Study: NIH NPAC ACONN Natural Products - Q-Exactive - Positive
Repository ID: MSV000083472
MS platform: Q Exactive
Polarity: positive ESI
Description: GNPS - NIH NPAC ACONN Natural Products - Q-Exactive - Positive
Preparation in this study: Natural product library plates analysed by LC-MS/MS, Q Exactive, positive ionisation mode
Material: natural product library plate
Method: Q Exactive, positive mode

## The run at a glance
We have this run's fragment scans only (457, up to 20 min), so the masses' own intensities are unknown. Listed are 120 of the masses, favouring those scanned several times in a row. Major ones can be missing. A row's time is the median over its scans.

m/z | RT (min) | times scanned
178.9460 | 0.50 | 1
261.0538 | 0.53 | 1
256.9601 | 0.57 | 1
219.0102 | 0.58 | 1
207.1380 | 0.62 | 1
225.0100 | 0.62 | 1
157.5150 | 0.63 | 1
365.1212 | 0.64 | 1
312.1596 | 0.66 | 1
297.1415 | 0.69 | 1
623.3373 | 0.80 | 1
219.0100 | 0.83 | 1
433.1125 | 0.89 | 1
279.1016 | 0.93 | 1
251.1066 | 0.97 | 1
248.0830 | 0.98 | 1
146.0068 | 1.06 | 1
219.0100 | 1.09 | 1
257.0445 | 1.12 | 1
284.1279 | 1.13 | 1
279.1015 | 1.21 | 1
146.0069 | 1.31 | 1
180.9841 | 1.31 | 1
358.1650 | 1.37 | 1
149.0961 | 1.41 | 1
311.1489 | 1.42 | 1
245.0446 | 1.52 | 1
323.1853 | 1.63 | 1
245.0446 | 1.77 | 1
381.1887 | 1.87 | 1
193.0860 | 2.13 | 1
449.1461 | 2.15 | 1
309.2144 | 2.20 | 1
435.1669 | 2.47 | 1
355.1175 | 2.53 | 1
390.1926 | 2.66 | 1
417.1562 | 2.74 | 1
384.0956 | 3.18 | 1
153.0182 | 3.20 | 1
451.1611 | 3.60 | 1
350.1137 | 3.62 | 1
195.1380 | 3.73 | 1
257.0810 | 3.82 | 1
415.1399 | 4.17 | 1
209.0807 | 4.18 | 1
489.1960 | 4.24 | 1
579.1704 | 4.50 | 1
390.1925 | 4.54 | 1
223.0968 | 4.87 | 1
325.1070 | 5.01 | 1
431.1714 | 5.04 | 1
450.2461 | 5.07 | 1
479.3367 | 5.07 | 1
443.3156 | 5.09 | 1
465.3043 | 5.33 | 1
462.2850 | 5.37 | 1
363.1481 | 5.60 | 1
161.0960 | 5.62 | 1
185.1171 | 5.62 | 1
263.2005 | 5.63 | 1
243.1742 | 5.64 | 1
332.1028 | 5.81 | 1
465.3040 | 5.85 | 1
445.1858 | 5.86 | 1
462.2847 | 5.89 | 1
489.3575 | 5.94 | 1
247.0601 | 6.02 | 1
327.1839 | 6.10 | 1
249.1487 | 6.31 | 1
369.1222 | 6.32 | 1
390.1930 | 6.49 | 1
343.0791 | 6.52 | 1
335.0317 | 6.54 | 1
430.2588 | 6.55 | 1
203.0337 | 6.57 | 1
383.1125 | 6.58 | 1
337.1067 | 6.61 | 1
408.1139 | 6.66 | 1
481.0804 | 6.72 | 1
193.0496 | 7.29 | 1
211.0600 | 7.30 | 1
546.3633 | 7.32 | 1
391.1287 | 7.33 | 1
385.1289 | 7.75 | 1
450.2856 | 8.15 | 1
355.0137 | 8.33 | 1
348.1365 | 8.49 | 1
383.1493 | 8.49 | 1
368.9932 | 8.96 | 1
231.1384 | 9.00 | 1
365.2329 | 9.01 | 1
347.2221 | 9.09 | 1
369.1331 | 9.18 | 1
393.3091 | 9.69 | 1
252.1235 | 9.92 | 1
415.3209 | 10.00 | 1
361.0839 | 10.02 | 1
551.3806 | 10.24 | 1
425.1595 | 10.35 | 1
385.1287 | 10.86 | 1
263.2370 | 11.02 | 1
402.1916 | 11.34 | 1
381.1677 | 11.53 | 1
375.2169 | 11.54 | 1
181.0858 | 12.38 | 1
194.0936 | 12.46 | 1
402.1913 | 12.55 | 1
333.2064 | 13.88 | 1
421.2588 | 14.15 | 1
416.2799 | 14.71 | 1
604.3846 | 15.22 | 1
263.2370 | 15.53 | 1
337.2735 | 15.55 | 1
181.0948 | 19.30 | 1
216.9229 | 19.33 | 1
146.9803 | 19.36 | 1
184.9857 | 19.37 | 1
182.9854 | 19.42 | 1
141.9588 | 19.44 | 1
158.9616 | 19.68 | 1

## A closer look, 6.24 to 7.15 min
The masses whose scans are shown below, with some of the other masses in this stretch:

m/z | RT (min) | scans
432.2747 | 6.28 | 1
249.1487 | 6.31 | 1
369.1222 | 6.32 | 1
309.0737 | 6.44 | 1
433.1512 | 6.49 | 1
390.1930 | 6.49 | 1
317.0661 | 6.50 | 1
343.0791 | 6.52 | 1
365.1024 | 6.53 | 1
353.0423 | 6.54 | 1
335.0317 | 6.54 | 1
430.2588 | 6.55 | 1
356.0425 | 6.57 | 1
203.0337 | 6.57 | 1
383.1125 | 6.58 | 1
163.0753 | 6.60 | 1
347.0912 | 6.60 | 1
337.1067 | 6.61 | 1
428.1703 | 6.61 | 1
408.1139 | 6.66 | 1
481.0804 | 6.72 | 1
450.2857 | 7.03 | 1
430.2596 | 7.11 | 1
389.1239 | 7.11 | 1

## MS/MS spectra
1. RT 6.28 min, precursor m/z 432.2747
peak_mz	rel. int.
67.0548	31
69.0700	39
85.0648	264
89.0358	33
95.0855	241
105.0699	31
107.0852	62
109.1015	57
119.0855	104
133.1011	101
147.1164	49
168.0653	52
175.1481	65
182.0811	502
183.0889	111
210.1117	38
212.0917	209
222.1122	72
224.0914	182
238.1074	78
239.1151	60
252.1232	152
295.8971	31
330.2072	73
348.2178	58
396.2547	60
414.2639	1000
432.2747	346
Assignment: C25H38NO5+; most likely C25H37NO5 as [M+H]+. No structure assigned. Likely class: Prenol lipids.
Peak assignments:
85.0648 C5H9O+
95.0855 C7H11+
107.0852 C8H11+
109.1015 C8H13+
119.0855 C9H11+
133.1011 C10H13+
147.1164 C11H15+
168.0653 C8H10NO3+
175.1481 C13H19+
182.0811 C9H12NO3+
183.0889 C9H13NO3+•
212.0917 C10H14NO4+
222.1122 C12H16NO3+
224.0914 C11H14NO4+
238.1074 C12H16NO4+
252.1232 C13H18NO4+
330.2072 C20H28NO3+
348.2178 C20H30NO4+
396.2547 C25H34NO3+
414.2639 C25H36NO4+
432.2747 C25H38NO5+ precursor

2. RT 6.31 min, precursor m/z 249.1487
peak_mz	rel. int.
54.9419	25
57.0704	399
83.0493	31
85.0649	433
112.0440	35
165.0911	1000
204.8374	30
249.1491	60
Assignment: The ion is C15H21O3+.
Peak assignments:
57.0704 C4H9+
85.0649 C5H9O+
165.0911 C10H13O2+
249.1491 C15H21O3+ precursor

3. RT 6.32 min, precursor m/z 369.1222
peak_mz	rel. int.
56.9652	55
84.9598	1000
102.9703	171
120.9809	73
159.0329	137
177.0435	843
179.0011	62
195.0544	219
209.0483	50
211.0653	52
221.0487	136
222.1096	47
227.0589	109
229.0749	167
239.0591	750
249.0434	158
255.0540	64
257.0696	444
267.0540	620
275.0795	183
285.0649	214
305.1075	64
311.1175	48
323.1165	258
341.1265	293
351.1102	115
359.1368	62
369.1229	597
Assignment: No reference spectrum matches. No formula scored well. Precursor loses CO to 341.1265, CH2O2 to 323.1165.

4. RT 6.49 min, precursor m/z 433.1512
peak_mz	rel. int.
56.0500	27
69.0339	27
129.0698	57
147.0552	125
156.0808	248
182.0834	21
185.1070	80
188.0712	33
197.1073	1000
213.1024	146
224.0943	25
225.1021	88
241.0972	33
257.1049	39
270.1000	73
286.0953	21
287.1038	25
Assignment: C23H21N4O5+; most likely C23H20N4O5 as [M+H]+. No structure assigned.
Peak assignments:
129.0698 C10H9+
147.0552 C8H7N2O+
156.0808 C11H10N+
185.1070 C12H13N2+
197.1073 C13H13N2+
213.1024 C13H13N2O+
225.1021 C14H13N2O+

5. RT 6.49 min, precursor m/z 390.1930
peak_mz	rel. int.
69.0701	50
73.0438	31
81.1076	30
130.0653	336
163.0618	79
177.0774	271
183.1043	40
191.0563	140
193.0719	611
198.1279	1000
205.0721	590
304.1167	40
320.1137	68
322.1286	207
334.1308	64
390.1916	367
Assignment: Likely Roquefortine C, C=CC(C)(C)C12CC3C(O)=NC(=Cc4cnc[nH]4)C(=O)N3C1Nc1ccccc12 (C22H23N5O2, [M+H]+).
Possible structures for C22H23N5O2 [M+H]+ (probability):
0.79 Roquefortine C, C=CC(C)(C)C12CC3C(O)=NC(=Cc4cnc[nH]4)C(=O)N3C1Nc1ccccc12
0.05 CC(C)=CCn1cc(CC2NC(=O)C(=Cc3cnc[nH]3)NC2=O)c2ccccc21
0.16 something else
Peak assignments:
69.0701 C5H9+ (*C(C)(C)C=C)
130.0653 C9H8N+
163.0618 C7H7N4O+
177.0774 C8H9N4O+
191.0563 C8H7N4O2+
193.0719 C8H9N4O2+
198.1279 C14H16N+
205.0721 C9H9N4O2+
320.1137 C17H14N5O2+ (*C12CC3C(O)=NC(=Cc4cnc[nH]4)C(=O)N3C1Nc1ccccc12)
322.1286 C17H16N5O2+ (*C12CC3C(O)=NC(=Cc4cnc[nH]4)C(=O)N3C1Nc1ccccc12)
334.1308 C18H16N5O2+
390.1916 C22H24N5O2+ precursor

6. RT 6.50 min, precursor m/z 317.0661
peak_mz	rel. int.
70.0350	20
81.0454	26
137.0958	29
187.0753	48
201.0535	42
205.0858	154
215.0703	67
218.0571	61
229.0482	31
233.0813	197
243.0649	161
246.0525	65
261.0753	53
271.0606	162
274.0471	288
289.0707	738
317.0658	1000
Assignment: The ion is C16H13O7+.
Peak assignments:
187.0753 C12H11O2+
215.0703 C13H11O3+
233.0813 C13H13O4+
243.0649 C14H11O4+
261.0753 C14H13O5+
271.0606 C15H11O5+
274.0471 C14H10O6+•
289.0707 C15H13O6+
317.0658 C16H13O7+ precursor

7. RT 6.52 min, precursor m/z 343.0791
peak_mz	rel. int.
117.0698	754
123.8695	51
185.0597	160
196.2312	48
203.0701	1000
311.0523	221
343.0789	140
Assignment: Tentative composition C16H16NaO7+.
Peak assignments:
117.0698 C9H9+
185.0597 C12H9O2+
203.0701 C12H11O3+
311.0523 C15H12NaO6+
343.0789 C16H16NaO7+ precursor

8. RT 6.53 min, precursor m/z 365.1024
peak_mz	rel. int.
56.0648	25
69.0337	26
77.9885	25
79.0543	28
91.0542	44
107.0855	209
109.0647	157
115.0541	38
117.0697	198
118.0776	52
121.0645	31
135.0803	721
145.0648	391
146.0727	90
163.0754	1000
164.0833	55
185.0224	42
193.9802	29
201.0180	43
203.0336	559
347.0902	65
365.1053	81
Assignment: The ion is C21H17O6+.
Peak assignments:
91.0542 C7H7+
109.0647 C7H9O+
117.0697 C9H9+
135.0803 C9H11O+
145.0648 C10H9O+
163.0754 C10H11O2+
203.0336 C11H7O4+
347.0902 C21H15O5+
365.1053 C21H17O6+ precursor

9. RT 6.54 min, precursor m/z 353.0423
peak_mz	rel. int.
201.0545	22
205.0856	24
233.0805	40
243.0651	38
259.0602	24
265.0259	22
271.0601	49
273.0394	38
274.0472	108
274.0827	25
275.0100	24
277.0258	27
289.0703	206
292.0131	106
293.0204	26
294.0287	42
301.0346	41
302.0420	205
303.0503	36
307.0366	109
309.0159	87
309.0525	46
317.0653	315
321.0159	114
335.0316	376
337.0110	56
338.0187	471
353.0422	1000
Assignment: Tentative composition C16H14ClO7+. Another ion of the same compound would help confirm this.
Peak assignments:
201.0545 C12H9O3+
205.0856 C12H13O3+
233.0805 C13H13O4+
243.0651 C14H11O4+
259.0602 C14H11O5+
265.0259 C13H10ClO4+
271.0601 C15H11O5+
273.0394 C14H9O6+
274.0472 C14H10O6+•
275.0100 C14H8ClO4+
277.0258 C14H10ClO4+
289.0703 C15H13O6+
292.0131 C14H9ClO5+•
293.0204 C14H10ClO5+
303.0503 C15H11O7+
307.0366 C15H12ClO5+
309.0159 C14H10ClO6+
309.0525 C15H14ClO5+
317.0653 C16H13O7+
321.0159 C15H10ClO6+
335.0316 C16H12ClO6+
337.0110 C15H10ClO7+
338.0187 C15H11ClO7+•
353.0422 C16H14ClO7+ precursor

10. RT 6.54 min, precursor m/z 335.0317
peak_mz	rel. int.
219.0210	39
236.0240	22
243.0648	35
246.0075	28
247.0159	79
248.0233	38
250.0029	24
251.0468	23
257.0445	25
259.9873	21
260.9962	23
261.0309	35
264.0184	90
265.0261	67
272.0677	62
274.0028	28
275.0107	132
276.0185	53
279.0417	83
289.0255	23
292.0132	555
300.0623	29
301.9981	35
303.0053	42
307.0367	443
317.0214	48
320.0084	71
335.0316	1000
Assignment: C16H12ClO6+; most likely C16H11ClO6 as [M+H]+. No structure assigned.
Peak assignments:
219.0210 C12H8ClO2+
243.0648 C14H11O4+
247.0159 C13H8ClO3+
251.0468 C13H12ClO3+
257.0445 C14H9O5+
261.0309 C14H10ClO3+
264.0184 C13H9ClO4+•
265.0261 C13H10ClO4+
272.0677 C15H12O5+•
275.0107 C14H8ClO4+
279.0417 C14H12ClO4+
289.0255 C15H10ClO4+
292.0132 C14H9ClO5+•
303.0053 C15H8ClO5+
307.0367 C15H12ClO5+
317.0214 C16H10ClO5+
320.0084 C15H9ClO6+•
335.0316 C16H12ClO6+ precursor

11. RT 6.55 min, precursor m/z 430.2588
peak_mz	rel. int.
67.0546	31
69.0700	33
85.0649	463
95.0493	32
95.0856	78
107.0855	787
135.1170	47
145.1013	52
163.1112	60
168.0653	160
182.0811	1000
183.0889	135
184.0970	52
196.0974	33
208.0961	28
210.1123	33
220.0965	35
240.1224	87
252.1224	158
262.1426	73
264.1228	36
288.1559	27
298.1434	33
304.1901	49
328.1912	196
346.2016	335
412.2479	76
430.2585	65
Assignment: The ion is C25H36NO5+.
Peak assignments:
85.0649 C5H9O+
95.0856 C7H11+
107.0855 C8H11+
135.1170 C10H15+
145.1013 C11H13+
163.1112 C11H15O+
168.0653 C8H10NO3+
182.0811 C9H12NO3+
183.0889 C9H13NO3+•
184.0970 C9H14NO3+
240.1224 C12H18NO4+
252.1224 C13H18NO4+
304.1901 C18H26NO3+
328.1912 C20H26NO3+
346.2016 C20H28NO4+
412.2479 C25H34NO4+
430.2585 C25H36NO5+ precursor

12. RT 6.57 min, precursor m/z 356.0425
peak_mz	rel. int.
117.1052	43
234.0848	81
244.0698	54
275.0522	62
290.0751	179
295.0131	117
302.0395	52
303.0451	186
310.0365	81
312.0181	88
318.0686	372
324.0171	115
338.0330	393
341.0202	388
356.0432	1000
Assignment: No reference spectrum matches. No formula scored well. Precursor loses CH4O to 324.0171, CH2O2 to 310.0365.

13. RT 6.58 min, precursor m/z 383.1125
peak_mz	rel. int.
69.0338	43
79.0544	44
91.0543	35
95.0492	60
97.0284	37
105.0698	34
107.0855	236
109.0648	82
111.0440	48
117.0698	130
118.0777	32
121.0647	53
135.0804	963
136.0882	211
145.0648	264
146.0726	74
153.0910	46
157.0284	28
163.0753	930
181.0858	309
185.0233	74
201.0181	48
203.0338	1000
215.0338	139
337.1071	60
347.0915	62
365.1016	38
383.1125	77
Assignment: Neutral formula C21H18O7 ([M+H]+); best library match 9-[[3-methyl-3-[(4-methyl-5-oxo-2H-furan-2-yl)methyl]oxiran-2-yl]methoxy]furo[3,2-g]chromen-7-one, SMILES C(Oc1c2occc2cc2ccc(=O)oc12)C1OC1(C)CC1C=C(C)C(=O)O1.
Peak assignments:
69.0338 C4H5O+
79.0544 C6H7+
91.0543 C7H7+
95.0492 C6H7O+
97.0284 C5H5O2+ (*C1C=C(C)C(=O)O1)
105.0698 C8H9+
107.0855 C8H11+
109.0648 C7H9O+
111.0440 C6H7O2+ (*CC1C=C(C)C(=O)O1)
117.0698 C9H9+
121.0647 C8H9O+
135.0804 C9H11O+
136.0882 C9H12O+•
145.0648 C10H9O+
153.0910 C9H13O2+
163.0753 C10H11O2+
181.0858 C10H13O3+ (*CC1OC1(C)CC1C=C(C)C(=O)O1)
203.0338 C11H7O4+ (*Oc1c2occc2cc2ccc(=O)oc12)
215.0338 C12H7O4+ (*COc1c2occc2cc2ccc(=O)oc12)
337.1071 C20H17O5+
347.0915 C21H15O5+
365.1016 C21H17O6+
383.1125 C21H19O7+ precursor

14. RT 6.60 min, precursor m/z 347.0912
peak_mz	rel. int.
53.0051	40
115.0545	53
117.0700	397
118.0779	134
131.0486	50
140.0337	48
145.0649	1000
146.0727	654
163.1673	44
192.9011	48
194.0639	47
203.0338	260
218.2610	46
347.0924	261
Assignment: Appears at about the same time as scan 13, and the two masses fit one molecule, C21H18O7, as [M+H]+ there and [M+H-2H2O]+ here. That would make the ion C21H15O5+.
Peak assignments:
115.0545 C9H7+
117.0700 C9H9+
131.0486 C9H7O+
145.0649 C10H9O+
203.0338 C11H7O4+
347.0924 C21H15O5+ precursor

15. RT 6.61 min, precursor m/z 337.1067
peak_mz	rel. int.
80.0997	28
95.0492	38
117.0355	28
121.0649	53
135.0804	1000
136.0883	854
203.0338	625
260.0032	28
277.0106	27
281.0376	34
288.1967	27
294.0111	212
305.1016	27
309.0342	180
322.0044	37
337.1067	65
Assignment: The ion is C20H17O5+.
Peak assignments:
121.0649 C8H9O+
135.0804 C9H11O+
203.0338 C11H7O4+
337.1067 C20H17O5+ precursor

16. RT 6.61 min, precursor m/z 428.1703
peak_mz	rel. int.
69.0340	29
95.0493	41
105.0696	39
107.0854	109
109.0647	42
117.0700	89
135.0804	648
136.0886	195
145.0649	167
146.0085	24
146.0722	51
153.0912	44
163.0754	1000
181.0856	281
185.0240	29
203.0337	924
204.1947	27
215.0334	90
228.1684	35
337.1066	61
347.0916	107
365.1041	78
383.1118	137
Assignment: The ion is C23H26NO7+.
Peak assignments:
95.0493 C6H7O+
107.0854 C8H11+
109.0647 C7H9O+
117.0700 C9H9+
135.0804 C9H11O+
136.0886 C9H12O+•
145.0649 C10H9O+
153.0912 C9H13O2+
163.0754 C10H11O2+
181.0856 C10H13O3+
203.0337 C11H7O4+
215.0334 C12H7O4+
337.1066 C20H17O5+
347.0916 C21H15O5+
383.1118 C21H19O7+

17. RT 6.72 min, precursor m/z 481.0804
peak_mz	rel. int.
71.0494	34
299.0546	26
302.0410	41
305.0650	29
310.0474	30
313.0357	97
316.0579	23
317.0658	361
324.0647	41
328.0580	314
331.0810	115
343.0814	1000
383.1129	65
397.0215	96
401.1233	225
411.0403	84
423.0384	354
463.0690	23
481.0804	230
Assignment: Level 3: C21H20O11S | [M+H]+ | COc1c2c(c(O)c3c(=O)c4c(OC)c(OS(=O)(=O)O)ccc4oc13)C1CCCC(C)(O2)O1 or isomer.
Peak assignments:
317.0658 C16H13O7+
328.0580 C17H12O7+•
343.0814 C18H15O7+
397.0215 C16H13O10S+
401.1233 C21H21O8+
423.0384 C18H15O10S+
463.0690 C21H19O10S+
481.0804 C21H21O11S+ precursor

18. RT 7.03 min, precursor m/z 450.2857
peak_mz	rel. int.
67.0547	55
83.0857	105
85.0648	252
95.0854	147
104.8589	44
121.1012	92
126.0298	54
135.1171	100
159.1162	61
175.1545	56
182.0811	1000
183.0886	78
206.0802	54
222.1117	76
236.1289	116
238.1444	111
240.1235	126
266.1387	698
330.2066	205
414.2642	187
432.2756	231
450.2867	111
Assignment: The ion is C25H40NO6+. Likely class: Prenol lipids.
Peak assignments:
67.0547 C5H7+
83.0857 C6H11+
85.0648 C5H9O+
95.0854 C7H11+
121.1012 C9H13+
135.1171 C10H15+
159.1162 C12H15+
182.0811 C9H12NO3+
206.0802 C11H12NO3+
222.1117 C12H16NO3+
236.1289 C13H18NO3+
238.1444 C13H20NO3+
240.1235 C12H18NO4+
266.1387 C14H20NO4+
330.2066 C20H28NO3+
414.2642 C25H36NO4+
432.2756 C25H38NO5+
450.2867 C25H40NO6+ precursor

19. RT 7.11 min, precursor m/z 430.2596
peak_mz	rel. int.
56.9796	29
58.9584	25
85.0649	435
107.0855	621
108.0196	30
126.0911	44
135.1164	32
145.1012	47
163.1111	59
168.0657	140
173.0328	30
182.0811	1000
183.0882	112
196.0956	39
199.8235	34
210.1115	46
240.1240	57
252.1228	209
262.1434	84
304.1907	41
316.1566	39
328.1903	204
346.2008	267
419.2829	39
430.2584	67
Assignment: C25H36NO5+; most likely C25H35NO5 as [M+H]+. No structure assigned.
Peak assignments:
85.0649 C5H9O+
107.0855 C8H11+
126.0911 C7H12NO+
145.1012 C11H13+
163.1111 C11H15O+
168.0657 C8H10NO3+
182.0811 C9H12NO3+
183.0882 C9H13NO3+•
210.1115 C11H16NO3+
240.1240 C12H18NO4+
252.1228 C13H18NO4+
262.1434 C15H20NO3+
304.1907 C18H26NO3+
328.1903 C20H26NO3+
346.2008 C20H28NO4+
430.2584 C25H36NO5+ precursor

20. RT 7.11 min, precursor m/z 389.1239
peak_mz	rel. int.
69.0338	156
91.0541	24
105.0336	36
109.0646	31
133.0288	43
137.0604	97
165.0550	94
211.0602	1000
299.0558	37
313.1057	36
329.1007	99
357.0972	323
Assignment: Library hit: 3-O-methylfunicone; C20H20O8; [M+H]+; CC=Cc1occ(C(=O)c2c(OC)cc(OC)cc2C(=O)OC)c(=O)c1OC.
Peak assignments:
69.0338 C4H5O+
91.0541 C7H7+
105.0336 C7H5O+ benzoyl
109.0646 C7H9O+
133.0288 C8H5O2+
137.0604 C8H9O2+
165.0550 C9H9O3+ (*c1coc(C=CC)c(OC)c1=O)
211.0602 C10H11O5+
299.0558 C16H11O6+
329.1007 C18H17O6+ (*c1cc(OC)cc(OC)c1C(=O)c1coc(C=CC)c(OC)c1=O)
357.0972 C19H17O7+

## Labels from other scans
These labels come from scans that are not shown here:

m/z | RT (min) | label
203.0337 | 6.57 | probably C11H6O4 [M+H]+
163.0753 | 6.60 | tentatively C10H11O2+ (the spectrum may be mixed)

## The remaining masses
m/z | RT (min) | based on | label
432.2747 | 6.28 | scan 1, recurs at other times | probably C25H37NO5 [M+H]+ (perhaps background, or a peak's tail)
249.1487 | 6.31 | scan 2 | C15H21O3+
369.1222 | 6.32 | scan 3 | unlabelled
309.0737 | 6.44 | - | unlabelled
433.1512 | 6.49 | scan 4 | probably C23H20N4O5 [M+H]+
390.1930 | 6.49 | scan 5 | likely Roquefortine C, C22H23N5O2 [M+H]+
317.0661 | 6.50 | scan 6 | C16H13O7+
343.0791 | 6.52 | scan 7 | tentatively C16H16NaO7+
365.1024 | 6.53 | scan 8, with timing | probably [M+H-H2O]+ of the molecule that gives 383.1125 (C21H18O7)
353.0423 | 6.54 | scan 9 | tentatively C16H14ClO7+
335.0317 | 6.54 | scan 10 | probably C16H11ClO6 [M+H]+
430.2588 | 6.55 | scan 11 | C25H36NO5+
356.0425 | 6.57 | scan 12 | unlabelled
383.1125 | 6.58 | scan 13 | putatively 9-[[3-methyl-3-[(4-methyl-5-oxo-2H-furan-2-yl)methyl]oxiran-2-yl]methoxy]furo[3,2-g]chromen-7-one, C21H18O7 [M+H]+
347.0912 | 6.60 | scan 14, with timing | probably [M+H-2H2O]+ of the molecule that gives 383.1125 (C21H18O7)
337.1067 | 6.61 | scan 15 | C20H17O5+
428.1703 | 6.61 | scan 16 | C23H26NO7+
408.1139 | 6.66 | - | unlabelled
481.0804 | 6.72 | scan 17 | tentatively COc1c2c(c(O)c3c(=O)c4c(OC)c(OS(=O)(=O)O)ccc4oc13)C1CCCC(C)(O2)O1 or an isomer, C21H20O11S [M+H]+
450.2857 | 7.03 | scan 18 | C25H40NO6+
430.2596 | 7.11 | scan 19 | probably C25H35NO5 [M+H]+
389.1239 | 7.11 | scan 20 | putatively 3-O-methylfunicone, C20H20O8 [M+H]+

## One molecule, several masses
- At 6.58 min, 3 masses probably come from one molecule, putatively 9-[[3-methyl-3-[(4-methyl-5-oxo-2H-furan-2-yl)methyl]oxiran-2-yl]methoxy]furo[3,2-g]chromen-7-one (C21H18O7): 383.1125 [M+H]+, 365.1024 [M+H-H2O]+ and 347.0912 [M+H-2H2O]+.